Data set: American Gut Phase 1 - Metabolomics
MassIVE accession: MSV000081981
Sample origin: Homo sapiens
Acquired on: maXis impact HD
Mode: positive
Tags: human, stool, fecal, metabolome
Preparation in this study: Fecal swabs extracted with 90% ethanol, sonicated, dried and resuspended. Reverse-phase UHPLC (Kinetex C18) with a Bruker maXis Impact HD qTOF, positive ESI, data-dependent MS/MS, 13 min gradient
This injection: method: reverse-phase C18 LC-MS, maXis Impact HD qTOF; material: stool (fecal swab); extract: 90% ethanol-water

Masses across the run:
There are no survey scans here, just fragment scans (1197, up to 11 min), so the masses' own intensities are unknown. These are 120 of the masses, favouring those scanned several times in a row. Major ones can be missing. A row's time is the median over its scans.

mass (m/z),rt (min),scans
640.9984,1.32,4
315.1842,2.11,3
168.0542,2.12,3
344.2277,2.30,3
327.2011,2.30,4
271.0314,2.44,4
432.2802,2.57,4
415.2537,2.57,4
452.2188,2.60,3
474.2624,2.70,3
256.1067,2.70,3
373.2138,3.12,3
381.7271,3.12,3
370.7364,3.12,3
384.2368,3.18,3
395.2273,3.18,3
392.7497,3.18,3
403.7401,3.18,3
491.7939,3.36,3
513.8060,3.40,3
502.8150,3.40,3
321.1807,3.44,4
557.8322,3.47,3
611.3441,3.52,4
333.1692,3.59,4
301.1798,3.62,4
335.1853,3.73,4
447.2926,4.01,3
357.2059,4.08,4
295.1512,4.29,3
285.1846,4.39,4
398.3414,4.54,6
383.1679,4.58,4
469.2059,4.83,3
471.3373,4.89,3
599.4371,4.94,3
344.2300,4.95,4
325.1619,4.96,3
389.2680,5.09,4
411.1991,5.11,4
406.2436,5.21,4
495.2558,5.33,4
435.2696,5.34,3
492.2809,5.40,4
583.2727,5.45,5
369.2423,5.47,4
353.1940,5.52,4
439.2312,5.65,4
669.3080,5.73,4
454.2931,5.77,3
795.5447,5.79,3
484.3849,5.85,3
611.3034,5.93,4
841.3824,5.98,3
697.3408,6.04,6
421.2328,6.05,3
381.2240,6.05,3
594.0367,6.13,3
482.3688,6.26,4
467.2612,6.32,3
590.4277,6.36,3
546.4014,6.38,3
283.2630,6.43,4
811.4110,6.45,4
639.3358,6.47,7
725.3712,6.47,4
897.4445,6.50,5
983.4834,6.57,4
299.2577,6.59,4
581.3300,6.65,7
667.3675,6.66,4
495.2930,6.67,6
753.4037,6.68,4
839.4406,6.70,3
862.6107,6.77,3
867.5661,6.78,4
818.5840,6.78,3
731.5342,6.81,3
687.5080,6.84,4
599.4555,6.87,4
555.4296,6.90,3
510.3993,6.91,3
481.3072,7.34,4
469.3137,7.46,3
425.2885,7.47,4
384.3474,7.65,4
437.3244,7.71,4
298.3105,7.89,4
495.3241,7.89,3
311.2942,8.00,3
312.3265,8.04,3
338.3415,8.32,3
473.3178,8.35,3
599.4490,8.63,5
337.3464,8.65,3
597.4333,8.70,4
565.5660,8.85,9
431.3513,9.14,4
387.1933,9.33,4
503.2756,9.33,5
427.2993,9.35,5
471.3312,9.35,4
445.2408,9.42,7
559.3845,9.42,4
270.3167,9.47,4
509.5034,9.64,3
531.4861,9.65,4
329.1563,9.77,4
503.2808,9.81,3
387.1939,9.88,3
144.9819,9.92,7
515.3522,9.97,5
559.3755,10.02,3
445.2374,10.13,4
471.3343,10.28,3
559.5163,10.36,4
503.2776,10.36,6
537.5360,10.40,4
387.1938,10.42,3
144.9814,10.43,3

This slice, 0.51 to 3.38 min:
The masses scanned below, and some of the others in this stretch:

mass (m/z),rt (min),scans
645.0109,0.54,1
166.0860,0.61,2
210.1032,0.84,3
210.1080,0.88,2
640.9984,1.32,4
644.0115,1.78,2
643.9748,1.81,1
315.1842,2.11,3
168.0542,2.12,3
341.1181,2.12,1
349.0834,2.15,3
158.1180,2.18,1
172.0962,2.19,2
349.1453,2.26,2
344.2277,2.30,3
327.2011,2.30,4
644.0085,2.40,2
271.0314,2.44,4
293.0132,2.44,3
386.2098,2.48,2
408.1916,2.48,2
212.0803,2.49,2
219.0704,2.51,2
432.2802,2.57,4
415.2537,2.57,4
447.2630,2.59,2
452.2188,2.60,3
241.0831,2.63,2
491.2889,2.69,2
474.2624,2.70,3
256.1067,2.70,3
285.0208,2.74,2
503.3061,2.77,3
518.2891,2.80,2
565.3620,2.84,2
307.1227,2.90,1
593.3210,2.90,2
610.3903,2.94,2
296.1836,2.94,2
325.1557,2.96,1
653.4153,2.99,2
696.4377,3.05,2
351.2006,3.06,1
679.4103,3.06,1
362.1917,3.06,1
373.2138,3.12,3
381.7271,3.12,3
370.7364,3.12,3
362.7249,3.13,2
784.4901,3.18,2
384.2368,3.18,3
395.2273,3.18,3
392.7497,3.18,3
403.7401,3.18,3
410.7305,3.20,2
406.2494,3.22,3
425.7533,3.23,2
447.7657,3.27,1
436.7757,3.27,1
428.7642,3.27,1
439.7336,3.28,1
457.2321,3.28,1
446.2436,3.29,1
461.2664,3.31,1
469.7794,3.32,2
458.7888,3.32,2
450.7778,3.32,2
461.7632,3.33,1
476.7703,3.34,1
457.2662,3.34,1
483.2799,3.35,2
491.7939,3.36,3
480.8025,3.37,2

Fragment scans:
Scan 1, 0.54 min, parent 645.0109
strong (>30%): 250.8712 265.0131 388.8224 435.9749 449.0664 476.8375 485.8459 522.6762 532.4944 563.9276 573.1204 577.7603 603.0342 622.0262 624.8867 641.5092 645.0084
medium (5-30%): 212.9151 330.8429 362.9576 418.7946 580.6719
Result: Reads as inorganic or metal-containing ion. (p = 0.65)

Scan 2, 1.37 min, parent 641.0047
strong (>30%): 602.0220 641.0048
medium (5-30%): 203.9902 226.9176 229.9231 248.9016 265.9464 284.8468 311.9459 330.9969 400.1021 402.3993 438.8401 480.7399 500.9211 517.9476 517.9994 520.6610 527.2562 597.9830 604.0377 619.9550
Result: Reads as inorganic or metal-containing ion. (p = 0.65)

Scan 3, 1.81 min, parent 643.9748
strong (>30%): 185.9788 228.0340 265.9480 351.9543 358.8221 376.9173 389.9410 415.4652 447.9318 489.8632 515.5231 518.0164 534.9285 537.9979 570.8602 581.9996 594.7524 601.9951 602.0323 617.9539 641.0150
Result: Reads as inorganic or metal-containing ion. (p = 0.65)

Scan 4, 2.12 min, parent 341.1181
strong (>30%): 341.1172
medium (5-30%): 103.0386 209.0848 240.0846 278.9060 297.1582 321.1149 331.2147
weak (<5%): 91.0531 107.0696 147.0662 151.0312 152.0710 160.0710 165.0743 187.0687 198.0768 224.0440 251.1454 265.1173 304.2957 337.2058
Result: Fragments with one fitting formula: 152.0710 C8H10NO2+, 107.0696 C4H11O3+, 103.0386 C4H7O3+.

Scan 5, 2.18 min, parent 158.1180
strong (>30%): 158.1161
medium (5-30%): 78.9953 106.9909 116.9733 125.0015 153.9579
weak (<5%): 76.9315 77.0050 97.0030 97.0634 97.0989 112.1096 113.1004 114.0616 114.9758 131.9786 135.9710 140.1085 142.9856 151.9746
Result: Tentative composition C8H16NO2+.

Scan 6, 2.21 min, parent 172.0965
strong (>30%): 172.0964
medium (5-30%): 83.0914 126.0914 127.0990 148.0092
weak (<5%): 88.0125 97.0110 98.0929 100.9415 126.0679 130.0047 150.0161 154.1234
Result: [M+H]+ of C8H13NO3; best candidate, uncertain: Levetiracetam acid, CCC(C(=O)O)N1CCCC1=O.

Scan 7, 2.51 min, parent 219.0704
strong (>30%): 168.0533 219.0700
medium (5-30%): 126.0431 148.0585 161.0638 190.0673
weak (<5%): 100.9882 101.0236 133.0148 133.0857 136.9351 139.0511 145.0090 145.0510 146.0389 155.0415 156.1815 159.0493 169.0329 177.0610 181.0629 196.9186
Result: Precursor loses C2H4O2 to 159.0493. Fragments with one fitting formula: 101.0236 C4H5O3+.

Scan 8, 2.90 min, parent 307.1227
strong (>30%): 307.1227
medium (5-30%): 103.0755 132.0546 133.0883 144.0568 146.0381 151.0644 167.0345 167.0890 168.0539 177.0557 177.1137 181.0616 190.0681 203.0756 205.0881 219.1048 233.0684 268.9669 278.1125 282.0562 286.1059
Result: Fragments with one fitting formula: 132.0546 C7H6N3+, 103.0755 C5H11O2+.

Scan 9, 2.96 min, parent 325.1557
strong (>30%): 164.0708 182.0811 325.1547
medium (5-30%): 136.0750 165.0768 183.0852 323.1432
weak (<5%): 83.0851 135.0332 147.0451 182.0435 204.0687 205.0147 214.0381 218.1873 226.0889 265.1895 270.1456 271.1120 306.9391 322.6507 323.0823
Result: Tentative composition C19H21N2O3+. A better scan would help confirm this. (p = 0.73).
Peak assignments:
83.0851 C6H11+
136.0750 C8H10NO+
164.0708 C9H10NO2+
182.0811 C9H12NO3+
325.1547 C19H21N2O3+ precursor

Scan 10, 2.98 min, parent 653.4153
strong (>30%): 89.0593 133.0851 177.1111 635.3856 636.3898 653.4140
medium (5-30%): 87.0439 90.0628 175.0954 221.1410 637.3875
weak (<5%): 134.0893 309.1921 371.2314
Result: Fragments with one fitting formula: 89.0593 C4H9O2+, 87.0439 C4H7O2+. Often a marker: 89.0593 (polyethylene glycol unit); isomers are possible.

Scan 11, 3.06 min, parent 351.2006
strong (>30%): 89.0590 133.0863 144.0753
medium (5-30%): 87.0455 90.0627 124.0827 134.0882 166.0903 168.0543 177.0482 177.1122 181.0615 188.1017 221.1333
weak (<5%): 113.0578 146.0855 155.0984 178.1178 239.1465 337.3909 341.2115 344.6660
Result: Tentative composition C16H31O8+. This ion alone may not settle the call. (p = 0.70).
Peak assignments:
89.0590 C4H9O2+
133.0863 C6H13O3+
177.1122 C8H17O4+

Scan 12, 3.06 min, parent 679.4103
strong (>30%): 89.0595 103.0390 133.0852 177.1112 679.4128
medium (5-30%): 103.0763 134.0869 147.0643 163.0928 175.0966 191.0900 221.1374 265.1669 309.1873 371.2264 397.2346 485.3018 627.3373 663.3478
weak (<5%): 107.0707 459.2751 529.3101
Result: Likely HO-PEG15-OH, OCCOCCOCCOCCOCCOCCOCCOCCOCCOCCOCCOCCOCCOCCOCCO (C30H62O16, [M+H]+). A better scan would help confirm this. (p = 0.84).
Peak assignments:
89.0595 C4H9O2+ (*CCOCCO)
103.0390 C4H7O3+
107.0707 C4H11O3+ (*OCCOCCO)
133.0852 C6H13O3+ (*CCOCCOCCO)
147.0643 C6H11O4+
175.0966 C8H15O4+
177.1112 C8H17O4+ (*CCOCCOCCOCCO)
191.0900 C8H15O5+
221.1374 C10H21O5+ (*CCOCCOCCOCCOCCO)
371.2264 C16H35O9+ (*OCCOCCOCCOCCOCCOCCOCCOCCO)
679.4128 C30H63O16+ precursor
Possible structures for C30H62O16 [M+H]+ (probability):
HO-PEG15-OH, OCCOCCOCCOCCOCCOCCOCCOCCOCCOCCOCCOCCOCCOCCOCCO (0.84)
something else (0.16)

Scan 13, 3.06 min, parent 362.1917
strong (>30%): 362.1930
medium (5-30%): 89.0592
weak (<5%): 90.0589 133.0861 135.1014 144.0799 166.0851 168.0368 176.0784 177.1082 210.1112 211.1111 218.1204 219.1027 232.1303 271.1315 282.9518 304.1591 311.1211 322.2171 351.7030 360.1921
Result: Fragments with one fitting formula: 144.0799 C10H10N+, 135.1014 C6H15O3+, 133.0861 C6H13O3+, 89.0592 C4H9O2+. Often a marker: 133.0861 (polyethylene glycol unit), 89.0592 (polyethylene glycol unit); isomers are possible.

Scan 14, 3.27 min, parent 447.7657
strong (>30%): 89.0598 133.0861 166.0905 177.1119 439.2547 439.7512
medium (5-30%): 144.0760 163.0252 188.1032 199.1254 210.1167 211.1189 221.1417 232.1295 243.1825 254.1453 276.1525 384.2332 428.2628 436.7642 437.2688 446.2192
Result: Fragments with one fitting formula: 144.0760 C5H10N3O2+, 133.0861 C6H13O3+, 89.0598 C4H9O2+. Often a marker: 133.0861 (polyethylene glycol unit), 89.0598 (polyethylene glycol unit); isomers are possible.

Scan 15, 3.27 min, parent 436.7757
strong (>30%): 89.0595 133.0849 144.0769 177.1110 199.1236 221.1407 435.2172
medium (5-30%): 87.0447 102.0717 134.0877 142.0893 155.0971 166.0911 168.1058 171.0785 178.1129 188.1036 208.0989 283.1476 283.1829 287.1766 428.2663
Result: Fragments with one fitting formula: 89.0595 C4H9O2+, 87.0447 C4H7O2+. Often a marker: 89.0595 (polyethylene glycol unit); isomers are possible.

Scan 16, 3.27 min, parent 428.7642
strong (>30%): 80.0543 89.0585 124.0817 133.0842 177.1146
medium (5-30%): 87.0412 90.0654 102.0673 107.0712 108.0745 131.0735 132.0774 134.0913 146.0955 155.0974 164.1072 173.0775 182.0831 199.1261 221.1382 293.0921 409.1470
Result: Fragments with one fitting formula: 164.1072 C10H14NO+, 146.0955 C10H12N+, 89.0585 C4H9O2+. Often a marker: 89.0585 (polyethylene glycol unit); isomers are possible.

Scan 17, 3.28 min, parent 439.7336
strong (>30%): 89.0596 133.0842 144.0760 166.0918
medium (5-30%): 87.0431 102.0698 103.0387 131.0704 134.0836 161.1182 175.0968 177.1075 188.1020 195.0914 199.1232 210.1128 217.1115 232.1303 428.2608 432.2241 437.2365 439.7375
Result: Fragments with one fitting formula: 144.0760 C5H10N3O2+, 131.0704 C6H11O3+, 103.0387 C4H7O3+, 89.0596 C4H9O2+, 87.0431 C4H7O2+. Often a marker: 89.0596 (polyethylene glycol unit); isomers are possible.

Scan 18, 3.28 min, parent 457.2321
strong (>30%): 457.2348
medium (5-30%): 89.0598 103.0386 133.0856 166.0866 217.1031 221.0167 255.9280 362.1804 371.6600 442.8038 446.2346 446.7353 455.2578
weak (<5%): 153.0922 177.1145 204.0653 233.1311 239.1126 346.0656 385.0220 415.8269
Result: Fragments with one fitting formula: 103.0386 C4H7O3+, 89.0598 C4H9O2+. Often a marker: 89.0598 (polyethylene glycol unit); isomers are possible.

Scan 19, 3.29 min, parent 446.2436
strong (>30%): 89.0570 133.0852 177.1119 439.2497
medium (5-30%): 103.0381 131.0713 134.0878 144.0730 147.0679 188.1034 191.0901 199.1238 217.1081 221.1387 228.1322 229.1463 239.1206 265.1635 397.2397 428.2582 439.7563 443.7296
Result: Tentative composition C27H32N3O3+.

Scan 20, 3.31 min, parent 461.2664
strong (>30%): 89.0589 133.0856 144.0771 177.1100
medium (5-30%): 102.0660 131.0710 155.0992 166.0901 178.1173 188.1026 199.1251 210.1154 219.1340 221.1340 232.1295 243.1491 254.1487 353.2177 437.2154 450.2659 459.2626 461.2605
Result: Fragments with one fitting formula: 131.0710 C6H11O3+, 89.0589 C4H9O2+. Often a marker: 89.0589 (polyethylene glycol unit); isomers are possible.

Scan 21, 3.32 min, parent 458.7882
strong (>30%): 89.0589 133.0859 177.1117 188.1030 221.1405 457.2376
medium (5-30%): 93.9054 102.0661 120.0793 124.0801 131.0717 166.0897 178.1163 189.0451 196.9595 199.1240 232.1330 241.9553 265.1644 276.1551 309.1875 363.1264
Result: Fragments with one fitting formula: 133.0859 C6H13O3+, 89.0589 C4H9O2+. Often a marker: 133.0859 (polyethylene glycol unit), 89.0589 (polyethylene glycol unit); isomers are possible.

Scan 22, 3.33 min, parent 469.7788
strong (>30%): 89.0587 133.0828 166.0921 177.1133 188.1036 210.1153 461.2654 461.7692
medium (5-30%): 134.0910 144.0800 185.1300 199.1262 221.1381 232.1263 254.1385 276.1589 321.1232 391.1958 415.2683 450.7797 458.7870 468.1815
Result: Fragments with one fitting formula: 144.0800 C10H10N+, 89.0587 C4H9O2+. Often a marker: 89.0587 (polyethylene glycol unit); isomers are possible.

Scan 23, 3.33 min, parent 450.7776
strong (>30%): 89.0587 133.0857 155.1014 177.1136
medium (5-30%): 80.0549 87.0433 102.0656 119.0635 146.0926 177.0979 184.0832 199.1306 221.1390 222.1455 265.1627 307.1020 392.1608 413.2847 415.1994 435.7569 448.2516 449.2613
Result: Fragments with one fitting formula: 102.0656 C3H8N3O+, 89.0587 C4H9O2+, 87.0433 C4H7O2+. Often a marker: 89.0587 (polyethylene glycol unit); isomers are possible.

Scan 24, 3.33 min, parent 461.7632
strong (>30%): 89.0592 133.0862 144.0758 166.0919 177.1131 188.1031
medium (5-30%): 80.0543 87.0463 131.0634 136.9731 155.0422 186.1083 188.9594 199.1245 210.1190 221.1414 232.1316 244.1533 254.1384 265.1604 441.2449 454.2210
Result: Fragments with one fitting formula: 144.0758 C5H10N3O2+, 133.0862 C6H13O3+, 89.0592 C4H9O2+. Often a marker: 133.0862 (polyethylene glycol unit), 89.0592 (polyethylene glycol unit); isomers are possible.

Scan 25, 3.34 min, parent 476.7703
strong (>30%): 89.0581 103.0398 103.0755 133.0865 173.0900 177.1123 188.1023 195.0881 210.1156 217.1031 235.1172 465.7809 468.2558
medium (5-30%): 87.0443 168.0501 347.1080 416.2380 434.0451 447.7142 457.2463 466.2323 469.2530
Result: Fragments with one fitting formula: 133.0865 C6H13O3+, 103.0755 C5H11O2+, 87.0443 C4H7O2+. Often a marker: 133.0865 (polyethylene glycol unit); isomers are possible.

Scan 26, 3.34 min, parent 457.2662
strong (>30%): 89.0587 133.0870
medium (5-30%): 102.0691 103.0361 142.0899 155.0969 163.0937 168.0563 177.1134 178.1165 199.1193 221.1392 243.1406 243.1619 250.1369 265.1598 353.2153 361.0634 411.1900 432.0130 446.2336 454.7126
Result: Tentative composition C20H41O11+. A better scan would help confirm this.

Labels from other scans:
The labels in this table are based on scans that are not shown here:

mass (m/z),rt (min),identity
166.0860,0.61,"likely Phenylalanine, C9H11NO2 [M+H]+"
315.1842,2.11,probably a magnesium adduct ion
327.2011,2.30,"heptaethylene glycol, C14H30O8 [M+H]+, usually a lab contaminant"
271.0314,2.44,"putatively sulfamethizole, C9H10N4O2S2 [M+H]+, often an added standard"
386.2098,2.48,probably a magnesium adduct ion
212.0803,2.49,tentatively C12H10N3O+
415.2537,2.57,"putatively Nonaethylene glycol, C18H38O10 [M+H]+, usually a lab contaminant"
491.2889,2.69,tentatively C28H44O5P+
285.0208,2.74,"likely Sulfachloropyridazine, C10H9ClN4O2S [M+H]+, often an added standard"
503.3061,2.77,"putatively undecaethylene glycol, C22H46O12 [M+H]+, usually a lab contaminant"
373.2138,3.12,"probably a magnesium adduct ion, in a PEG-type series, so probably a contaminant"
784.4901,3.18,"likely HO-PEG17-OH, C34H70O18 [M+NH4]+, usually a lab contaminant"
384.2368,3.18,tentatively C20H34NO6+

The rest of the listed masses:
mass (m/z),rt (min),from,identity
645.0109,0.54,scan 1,probably an inorganic or metal-containing ion
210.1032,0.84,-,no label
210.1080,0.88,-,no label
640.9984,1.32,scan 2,probably an inorganic or metal-containing ion
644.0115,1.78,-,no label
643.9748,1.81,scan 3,probably an inorganic or metal-containing ion
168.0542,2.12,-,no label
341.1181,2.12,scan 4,no label
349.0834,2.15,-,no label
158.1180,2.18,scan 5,tentatively C8H16NO2+
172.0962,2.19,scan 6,"tentatively Levetiracetam acid, C8H13NO3 [M+H]+"
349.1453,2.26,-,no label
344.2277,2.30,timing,"probably [M+NH4]+ of the molecule that gives 327.2011 (heptaethylene glycol), usually a lab contaminant"
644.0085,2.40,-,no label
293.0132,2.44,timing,"probably [M+Na]+ of the molecule that gives 271.0314 (putatively sulfamethizole), often an added standard"
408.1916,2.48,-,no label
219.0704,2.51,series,"probably a PEG-type polymer or detergent, in a series 44.026 Da apart in neutral mass"
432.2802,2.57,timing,"probably [M+NH4]+ of the molecule that gives 415.2537 (putatively Nonaethylene glycol), usually a lab contaminant"
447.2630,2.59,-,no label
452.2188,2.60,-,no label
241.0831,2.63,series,"probably a PEG-type polymer or detergent, in a series 44.026 Da apart in neutral mass"
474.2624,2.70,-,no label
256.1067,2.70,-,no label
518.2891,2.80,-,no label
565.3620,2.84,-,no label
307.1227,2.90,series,"probably a PEG-type polymer or detergent, in a series 44.026 Da apart in neutral mass"
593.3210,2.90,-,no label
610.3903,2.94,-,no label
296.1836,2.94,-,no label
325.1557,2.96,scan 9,tentatively C19H21N2O3+
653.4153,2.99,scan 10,no label
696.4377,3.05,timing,"probably [M+NH4]+ of the molecule that gives 679.4103 (likely HO-PEG15-OH), usually a lab contaminant"
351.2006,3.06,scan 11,"tentatively C16H31O8+, in a PEG-type series, so probably a contaminant"
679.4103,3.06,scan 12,"likely HO-PEG15-OH, C30H62O16 [M+H]+, usually a lab contaminant"
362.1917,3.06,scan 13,no label
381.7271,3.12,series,"probably a PEG-type polymer or detergent, in a series 44.026 Da apart in neutral mass"
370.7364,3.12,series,"probably a PEG-type polymer or detergent, in a series 44.026 Da apart in neutral mass"
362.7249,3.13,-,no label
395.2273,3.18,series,"probably a PEG-type polymer or detergent, in a series 44.026 Da apart in neutral mass"
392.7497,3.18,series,"probably a PEG-type polymer or detergent, in a series 44.026 Da apart in neutral mass"
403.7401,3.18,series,"probably a PEG-type polymer or detergent, in a series 44.026 Da apart in neutral mass"
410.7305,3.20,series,"probably a PEG-type polymer or detergent, in a series 44.026 Da apart in neutral mass"
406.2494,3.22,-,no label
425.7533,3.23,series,"probably a PEG-type polymer or detergent, in a series 44.026 Da apart in neutral mass"
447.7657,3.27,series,"probably a PEG-type polymer or detergent, in a series 44.026 Da apart in neutral mass"
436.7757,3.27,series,"probably a PEG-type polymer or detergent, in a series 44.026 Da apart in neutral mass"
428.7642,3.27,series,"probably a PEG-type polymer or detergent, in a series 44.026 Da apart in neutral mass"
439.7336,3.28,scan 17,no label
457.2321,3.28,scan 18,no label
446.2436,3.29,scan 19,tentatively C27H32N3O3+
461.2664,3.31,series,"probably a PEG-type polymer or detergent, in a series 44.026 Da apart in neutral mass"
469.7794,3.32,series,"probably a PEG-type polymer or detergent, in a series 44.026 Da apart in neutral mass"
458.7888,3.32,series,"probably a PEG-type polymer or detergent, in a series 44.026 Da apart in neutral mass"
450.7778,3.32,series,"probably a PEG-type polymer or detergent, in a series 44.026 Da apart in neutral mass"
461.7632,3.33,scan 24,no label
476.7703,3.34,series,"probably a PEG-type polymer or detergent, in a series 44.026 Da apart in neutral mass"
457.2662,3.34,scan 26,tentatively C20H41O11+
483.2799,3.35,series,"probably a PEG-type polymer or detergent, in a series 44.026 Da apart in neutral mass"
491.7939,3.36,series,"probably a PEG-type polymer or detergent, in a series 44.026 Da apart in neutral mass"
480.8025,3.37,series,"probably a PEG-type polymer or detergent, in a series 44.026 Da apart in neutral mass"

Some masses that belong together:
- At 2.30 min, 2 masses probably come from one molecule, heptaethylene glycol (C14H30O8), usually a lab contaminant: 327.2011 [M+H]+ and 344.2277 [M+NH4]+.
- At 2.44 min, 2 masses probably come from one molecule, putatively sulfamethizole (C9H10N4O2S2), often an added standard: 271.0314 [M+H]+ and 293.0132 [M+Na]+.
- At 2.57 min, 2 masses probably come from one molecule, putatively Nonaethylene glycol (C18H38O10), usually a lab contaminant: 415.2537 [M+H]+ and 432.2802 [M+NH4]+.
- At 3.06 min, 2 masses probably come from one molecule, likely HO-PEG15-OH (C30H62O16), usually a lab contaminant: 679.4103 [M+H]+ and 696.4377 [M+NH4]+.